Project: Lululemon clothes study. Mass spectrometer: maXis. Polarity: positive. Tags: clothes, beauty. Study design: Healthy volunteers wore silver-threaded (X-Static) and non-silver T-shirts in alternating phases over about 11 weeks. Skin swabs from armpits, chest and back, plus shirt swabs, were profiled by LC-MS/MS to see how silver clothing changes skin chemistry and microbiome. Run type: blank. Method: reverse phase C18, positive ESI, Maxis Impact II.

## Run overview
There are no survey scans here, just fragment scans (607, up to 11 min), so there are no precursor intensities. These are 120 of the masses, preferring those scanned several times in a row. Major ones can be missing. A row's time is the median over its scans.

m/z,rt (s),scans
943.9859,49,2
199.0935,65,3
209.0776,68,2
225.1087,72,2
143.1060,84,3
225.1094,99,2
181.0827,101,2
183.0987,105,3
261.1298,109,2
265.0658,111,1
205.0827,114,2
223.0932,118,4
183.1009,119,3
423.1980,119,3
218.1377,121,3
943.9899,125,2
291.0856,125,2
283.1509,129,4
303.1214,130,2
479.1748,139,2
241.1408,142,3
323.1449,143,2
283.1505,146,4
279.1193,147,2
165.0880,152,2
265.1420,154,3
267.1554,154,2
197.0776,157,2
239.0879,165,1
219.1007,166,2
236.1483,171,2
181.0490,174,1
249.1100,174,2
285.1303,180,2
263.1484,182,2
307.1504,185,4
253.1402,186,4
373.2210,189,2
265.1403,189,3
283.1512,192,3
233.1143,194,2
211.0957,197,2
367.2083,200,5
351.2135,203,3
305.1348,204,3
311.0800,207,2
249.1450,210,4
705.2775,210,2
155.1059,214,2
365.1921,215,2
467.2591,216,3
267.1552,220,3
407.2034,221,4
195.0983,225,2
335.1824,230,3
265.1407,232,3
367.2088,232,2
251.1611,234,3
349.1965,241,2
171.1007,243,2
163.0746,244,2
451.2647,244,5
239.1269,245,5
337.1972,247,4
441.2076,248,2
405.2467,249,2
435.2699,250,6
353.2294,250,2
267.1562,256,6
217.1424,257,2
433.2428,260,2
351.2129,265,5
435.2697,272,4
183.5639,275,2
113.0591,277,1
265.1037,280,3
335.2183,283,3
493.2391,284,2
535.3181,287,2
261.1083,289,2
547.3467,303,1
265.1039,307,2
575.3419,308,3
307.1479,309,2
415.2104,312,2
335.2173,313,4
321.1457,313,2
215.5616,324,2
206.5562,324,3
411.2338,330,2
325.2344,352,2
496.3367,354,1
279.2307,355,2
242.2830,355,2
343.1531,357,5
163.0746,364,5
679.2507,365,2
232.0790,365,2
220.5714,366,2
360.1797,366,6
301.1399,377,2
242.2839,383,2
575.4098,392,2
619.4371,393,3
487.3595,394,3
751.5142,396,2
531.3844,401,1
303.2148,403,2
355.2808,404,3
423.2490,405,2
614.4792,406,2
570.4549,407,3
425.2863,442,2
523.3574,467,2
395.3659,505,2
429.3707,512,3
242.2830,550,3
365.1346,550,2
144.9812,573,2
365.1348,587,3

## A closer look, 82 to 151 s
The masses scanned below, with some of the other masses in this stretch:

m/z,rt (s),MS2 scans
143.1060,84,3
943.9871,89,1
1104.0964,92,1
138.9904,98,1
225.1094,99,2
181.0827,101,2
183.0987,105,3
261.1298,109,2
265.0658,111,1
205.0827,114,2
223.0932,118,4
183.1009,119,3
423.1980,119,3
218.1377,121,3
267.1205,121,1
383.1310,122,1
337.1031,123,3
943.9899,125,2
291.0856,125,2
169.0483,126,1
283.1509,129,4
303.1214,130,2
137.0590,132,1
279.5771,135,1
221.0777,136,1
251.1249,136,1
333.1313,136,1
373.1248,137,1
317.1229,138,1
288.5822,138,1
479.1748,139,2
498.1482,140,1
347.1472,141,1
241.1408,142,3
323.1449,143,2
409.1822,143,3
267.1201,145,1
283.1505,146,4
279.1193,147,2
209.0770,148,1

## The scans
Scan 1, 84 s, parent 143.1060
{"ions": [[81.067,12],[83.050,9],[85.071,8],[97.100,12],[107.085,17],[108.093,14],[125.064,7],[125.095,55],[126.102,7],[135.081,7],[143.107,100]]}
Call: Ion C8H15O2+, likely [M+H]+ of C8H14O2; structure open.
Possible structures for C8H14O2 [M+H]+ (probability): gamma-Octanolactone, CCCCC1CCC(=O)O1 24%; CCCC1CCCC(=O)O1 10%; 1-(5-methyloxan-2-yl)ethanone, CC(=O)C1CCC(C)CO1 4%; other 62%

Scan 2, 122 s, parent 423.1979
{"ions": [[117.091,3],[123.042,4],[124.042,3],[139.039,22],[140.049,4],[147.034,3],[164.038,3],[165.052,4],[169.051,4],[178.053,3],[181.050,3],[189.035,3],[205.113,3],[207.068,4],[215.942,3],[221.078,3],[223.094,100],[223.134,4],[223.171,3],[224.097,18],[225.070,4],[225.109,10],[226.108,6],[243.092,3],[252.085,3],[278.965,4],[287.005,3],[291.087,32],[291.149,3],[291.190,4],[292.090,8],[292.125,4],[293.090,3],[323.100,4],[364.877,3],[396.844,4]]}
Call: Fragment formulas: 291.087 C13H16NaO6+, 139.039 C7H7O3+. Ion formula probably C20H32NaO8+.

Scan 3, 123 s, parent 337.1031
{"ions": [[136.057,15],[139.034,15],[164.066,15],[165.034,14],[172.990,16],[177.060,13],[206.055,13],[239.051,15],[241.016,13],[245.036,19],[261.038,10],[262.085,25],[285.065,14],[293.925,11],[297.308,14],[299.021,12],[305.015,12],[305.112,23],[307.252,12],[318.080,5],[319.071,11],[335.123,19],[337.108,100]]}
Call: Ion formula probably C18H18NaO5+. This ion alone may not settle the call.

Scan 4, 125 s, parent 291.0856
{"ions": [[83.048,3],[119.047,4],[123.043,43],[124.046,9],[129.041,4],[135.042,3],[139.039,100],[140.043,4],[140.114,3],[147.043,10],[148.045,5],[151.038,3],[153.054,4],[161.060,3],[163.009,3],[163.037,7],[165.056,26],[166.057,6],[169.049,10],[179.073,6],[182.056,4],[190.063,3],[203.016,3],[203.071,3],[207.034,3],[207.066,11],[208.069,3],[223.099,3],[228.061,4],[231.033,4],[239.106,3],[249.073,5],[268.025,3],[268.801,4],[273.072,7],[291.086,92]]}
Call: Fragments: 139.039 C7H7O3+, 123.043 C7H7O2+. [M+H]+ of C15H14O6. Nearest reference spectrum epicatechin, Oc1cc(O)c2c(c1)OC(c1ccc(O)c(O)c1)C(O)C2; the fit is partial, so an isomer is as likely. The spectrum does not separate it from 3`,4,4`,5,7-Pentahydroxyflavan (Oc1cc(O)c2c(c1)OC(c1ccc(O)c(O)c1)CC2O).

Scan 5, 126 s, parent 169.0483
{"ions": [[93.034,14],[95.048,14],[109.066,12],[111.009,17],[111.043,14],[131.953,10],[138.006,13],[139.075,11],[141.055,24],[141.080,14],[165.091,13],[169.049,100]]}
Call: Neutral losses: C2H2O3 to 95.048. Ion C8H9O4+, likely [M+H]+ of C8H8O4; structure open. This scan alone may not settle the call.
Possible structures for C8H8O4 [M+H]+ (probability): 2,6-Dimethoxyquinone, COC1=CC(=O)C=C(OC)C1=O 17%; 4,5-dimethoxycyclohexa-3,5-diene-1,2-dione, COC1=CC(=O)C(=O)C=C1OC 6%; 5-Hydroxyvanillin, COc1cc(C=O)cc(O)c1O 5%; other 72%

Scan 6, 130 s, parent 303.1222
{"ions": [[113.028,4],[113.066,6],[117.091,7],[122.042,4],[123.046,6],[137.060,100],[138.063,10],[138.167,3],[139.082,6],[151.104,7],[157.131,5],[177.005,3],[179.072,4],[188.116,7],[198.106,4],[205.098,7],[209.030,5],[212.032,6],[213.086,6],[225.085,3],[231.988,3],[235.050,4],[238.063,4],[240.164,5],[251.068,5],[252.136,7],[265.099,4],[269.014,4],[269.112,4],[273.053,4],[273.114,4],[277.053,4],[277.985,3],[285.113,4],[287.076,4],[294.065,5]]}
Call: Fragments: 251.068 C16H11O3+, 179.072 C10H11O3+, 137.060 C8H9O2+, 117.091 C6H13O2+. Ion formula probably C17H19O5+.

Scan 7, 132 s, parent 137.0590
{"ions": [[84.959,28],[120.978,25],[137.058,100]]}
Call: Ion formula probably C8H9O2+. This scan alone may not settle the call.

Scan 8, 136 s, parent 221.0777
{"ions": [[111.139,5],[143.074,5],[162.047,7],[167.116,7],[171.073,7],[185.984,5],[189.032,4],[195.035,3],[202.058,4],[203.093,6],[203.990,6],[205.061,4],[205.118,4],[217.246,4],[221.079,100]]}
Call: Ion formula probably C10H14NaO4+. This ion alone may not settle the call.

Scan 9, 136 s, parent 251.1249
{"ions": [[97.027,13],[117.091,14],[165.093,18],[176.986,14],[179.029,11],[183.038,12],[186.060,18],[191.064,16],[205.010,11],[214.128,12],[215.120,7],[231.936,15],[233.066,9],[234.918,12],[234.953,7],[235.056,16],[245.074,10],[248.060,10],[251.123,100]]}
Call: Ion formula probably C12H20NaO4+. This scan alone may not settle the call. Much of the strong signal is not assigned to this ion.

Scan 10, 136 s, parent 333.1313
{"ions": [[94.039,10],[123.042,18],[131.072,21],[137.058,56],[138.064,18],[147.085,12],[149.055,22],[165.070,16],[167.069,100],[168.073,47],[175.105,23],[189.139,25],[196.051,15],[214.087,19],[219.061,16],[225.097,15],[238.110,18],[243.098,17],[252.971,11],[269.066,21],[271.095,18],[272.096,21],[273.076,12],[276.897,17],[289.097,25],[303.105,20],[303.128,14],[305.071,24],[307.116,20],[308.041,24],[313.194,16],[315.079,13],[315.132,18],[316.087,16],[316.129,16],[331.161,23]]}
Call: Ion formula probably C18H21O6+. This scan alone may not settle the call. Much of the strong signal is not assigned to this ion.

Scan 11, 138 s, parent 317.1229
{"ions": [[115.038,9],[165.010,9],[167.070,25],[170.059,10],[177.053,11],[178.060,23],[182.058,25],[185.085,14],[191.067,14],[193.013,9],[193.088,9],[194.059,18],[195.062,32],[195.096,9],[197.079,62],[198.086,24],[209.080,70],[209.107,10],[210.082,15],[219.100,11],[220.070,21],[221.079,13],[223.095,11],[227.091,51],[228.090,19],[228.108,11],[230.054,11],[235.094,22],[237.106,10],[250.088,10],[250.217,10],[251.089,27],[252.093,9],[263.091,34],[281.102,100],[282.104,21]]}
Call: Assigned ions: 281.102 C14H17O6+, 227.091 C11H15O5+, 209.080 C11H13O4+, 197.079 C10H13O4+. Composition C14H21O8+; not identified further. May be an in-source fragment.

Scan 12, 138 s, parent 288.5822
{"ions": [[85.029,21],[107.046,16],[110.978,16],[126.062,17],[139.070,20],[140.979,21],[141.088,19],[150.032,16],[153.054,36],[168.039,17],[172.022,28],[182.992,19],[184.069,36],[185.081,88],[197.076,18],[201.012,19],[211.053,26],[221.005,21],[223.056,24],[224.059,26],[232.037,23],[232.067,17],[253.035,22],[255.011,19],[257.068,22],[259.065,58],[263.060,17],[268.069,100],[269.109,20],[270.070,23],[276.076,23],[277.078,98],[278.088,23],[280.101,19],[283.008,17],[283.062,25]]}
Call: Fragments with one fitting formula: 85.029 C4H5O2+.

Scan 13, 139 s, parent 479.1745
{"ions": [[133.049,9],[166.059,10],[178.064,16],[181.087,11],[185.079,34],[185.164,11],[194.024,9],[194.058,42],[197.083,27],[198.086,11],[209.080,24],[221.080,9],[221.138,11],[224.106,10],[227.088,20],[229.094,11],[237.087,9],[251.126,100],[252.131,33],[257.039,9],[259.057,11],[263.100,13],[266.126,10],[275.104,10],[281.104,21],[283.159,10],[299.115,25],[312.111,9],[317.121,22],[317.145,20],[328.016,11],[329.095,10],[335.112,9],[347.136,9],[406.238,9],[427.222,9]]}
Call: Neutral losses: C6H10O5 to 317.121, C6H12O6 to 299.115. Likely Kelampayoside A, COc1cc(OC2OC(COC3OCC(O)(CO)C3O)C(O)C(O)C2O)cc(OC)c1OC or a close isomer (C20H30O13, [M+H]+). This scan alone may not settle the call.
Possible structures for C20H30O13 [M+H]+ (probability): Kelampayoside A, COc1cc(OC2OC(COC3OCC(O)(CO)C3O)C(O)C(O)C2O)cc(OC)c1OC 22%; COc1cc(OC2OC(COC3OCC(O)C(O)C3O)C(O)C(O)C2O)cc(OC)c1OC 3%; other 75%

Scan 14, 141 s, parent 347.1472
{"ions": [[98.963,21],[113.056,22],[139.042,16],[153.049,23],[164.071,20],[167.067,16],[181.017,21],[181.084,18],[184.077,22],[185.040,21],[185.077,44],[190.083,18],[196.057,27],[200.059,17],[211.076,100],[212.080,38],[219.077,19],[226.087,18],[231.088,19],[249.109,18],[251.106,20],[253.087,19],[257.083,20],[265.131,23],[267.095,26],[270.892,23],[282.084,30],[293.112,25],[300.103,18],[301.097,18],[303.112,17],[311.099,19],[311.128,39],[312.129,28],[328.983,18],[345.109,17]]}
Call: Neutral losses: 2 H2O to 311.128. Ion formula probably C19H23O6+. This scan alone may not settle the call. Much of the strong signal is not assigned to this ion.

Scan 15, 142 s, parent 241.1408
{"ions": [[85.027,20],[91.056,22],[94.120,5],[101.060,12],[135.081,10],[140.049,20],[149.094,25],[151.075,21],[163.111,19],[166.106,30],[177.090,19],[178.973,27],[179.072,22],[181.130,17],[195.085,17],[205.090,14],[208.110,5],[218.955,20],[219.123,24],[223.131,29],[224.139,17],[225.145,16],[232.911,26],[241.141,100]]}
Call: Neutral losses: H2O to 223.131. Ion formula probably C13H21O4+. This scan alone may not settle the call.

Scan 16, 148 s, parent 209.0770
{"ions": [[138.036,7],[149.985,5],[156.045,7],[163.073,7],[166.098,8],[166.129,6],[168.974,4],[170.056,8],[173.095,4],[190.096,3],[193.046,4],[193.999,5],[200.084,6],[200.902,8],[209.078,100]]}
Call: Neutral losses: CH2O2 to 163.073. Ion formula probably C9H14NaO4+. This scan alone may not settle the call.

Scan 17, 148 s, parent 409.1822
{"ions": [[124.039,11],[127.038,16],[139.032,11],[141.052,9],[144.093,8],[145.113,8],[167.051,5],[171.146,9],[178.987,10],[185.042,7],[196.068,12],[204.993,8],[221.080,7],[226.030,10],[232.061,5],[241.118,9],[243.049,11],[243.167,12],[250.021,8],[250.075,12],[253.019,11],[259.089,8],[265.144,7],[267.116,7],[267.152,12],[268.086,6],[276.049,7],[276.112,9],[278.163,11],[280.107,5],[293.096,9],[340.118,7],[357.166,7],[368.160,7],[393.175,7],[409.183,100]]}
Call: Ion formula probably C19H30NaO8+. This ion alone may not settle the call.

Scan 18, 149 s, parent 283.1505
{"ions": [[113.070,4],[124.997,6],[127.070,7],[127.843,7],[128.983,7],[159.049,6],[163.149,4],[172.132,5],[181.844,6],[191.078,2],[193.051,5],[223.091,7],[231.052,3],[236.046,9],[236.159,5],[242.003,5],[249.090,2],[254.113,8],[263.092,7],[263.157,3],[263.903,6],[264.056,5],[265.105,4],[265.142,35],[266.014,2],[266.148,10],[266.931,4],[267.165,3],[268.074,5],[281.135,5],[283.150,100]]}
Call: Neutral losses: H2O to 265.142. Fragments with one fitting formula: 163.149 C12H19+. Formula candidates: C10H23N2O7+, score 0.30.

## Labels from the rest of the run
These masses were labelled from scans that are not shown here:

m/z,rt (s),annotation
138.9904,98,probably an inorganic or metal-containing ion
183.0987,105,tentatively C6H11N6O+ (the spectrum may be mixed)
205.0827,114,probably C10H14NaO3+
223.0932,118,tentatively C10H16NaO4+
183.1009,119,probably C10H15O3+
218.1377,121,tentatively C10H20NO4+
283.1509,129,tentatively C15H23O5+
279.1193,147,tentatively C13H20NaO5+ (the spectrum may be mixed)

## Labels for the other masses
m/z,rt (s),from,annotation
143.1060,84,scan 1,probably C8H14O2 [M+H]+
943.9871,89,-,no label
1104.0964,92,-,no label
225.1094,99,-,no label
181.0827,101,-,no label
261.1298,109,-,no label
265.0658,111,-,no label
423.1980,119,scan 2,tentatively C20H32NaO8+
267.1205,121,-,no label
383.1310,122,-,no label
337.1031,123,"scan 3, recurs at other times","tentatively C18H18NaO5+ (perhaps background, or a peak's tail)"
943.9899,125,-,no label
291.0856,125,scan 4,"tentatively epicatechin or an isomer, C15H14O6 [M+H]+"
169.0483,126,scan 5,probably C8H8O4 [M+H]+
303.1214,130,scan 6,tentatively C17H19O5+
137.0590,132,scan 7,tentatively C8H9O2+
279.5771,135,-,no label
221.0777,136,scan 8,tentatively C10H14NaO4+
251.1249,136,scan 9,tentatively C12H20NaO4+ (the spectrum may be mixed)
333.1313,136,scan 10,tentatively C18H21O6+ (the spectrum may be mixed)
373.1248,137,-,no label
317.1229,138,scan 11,C14H21O8+
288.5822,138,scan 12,no label
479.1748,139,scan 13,"likely Kelampayoside A or an isomer, C20H30O13 [M+H]+"
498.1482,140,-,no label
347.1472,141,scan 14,tentatively C19H23O6+ (the spectrum may be mixed)
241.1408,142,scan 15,tentatively C13H21O4+
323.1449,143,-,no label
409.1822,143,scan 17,tentatively C19H30NaO8+
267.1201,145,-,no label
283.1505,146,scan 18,no label
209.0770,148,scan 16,tentatively C9H14NaO4+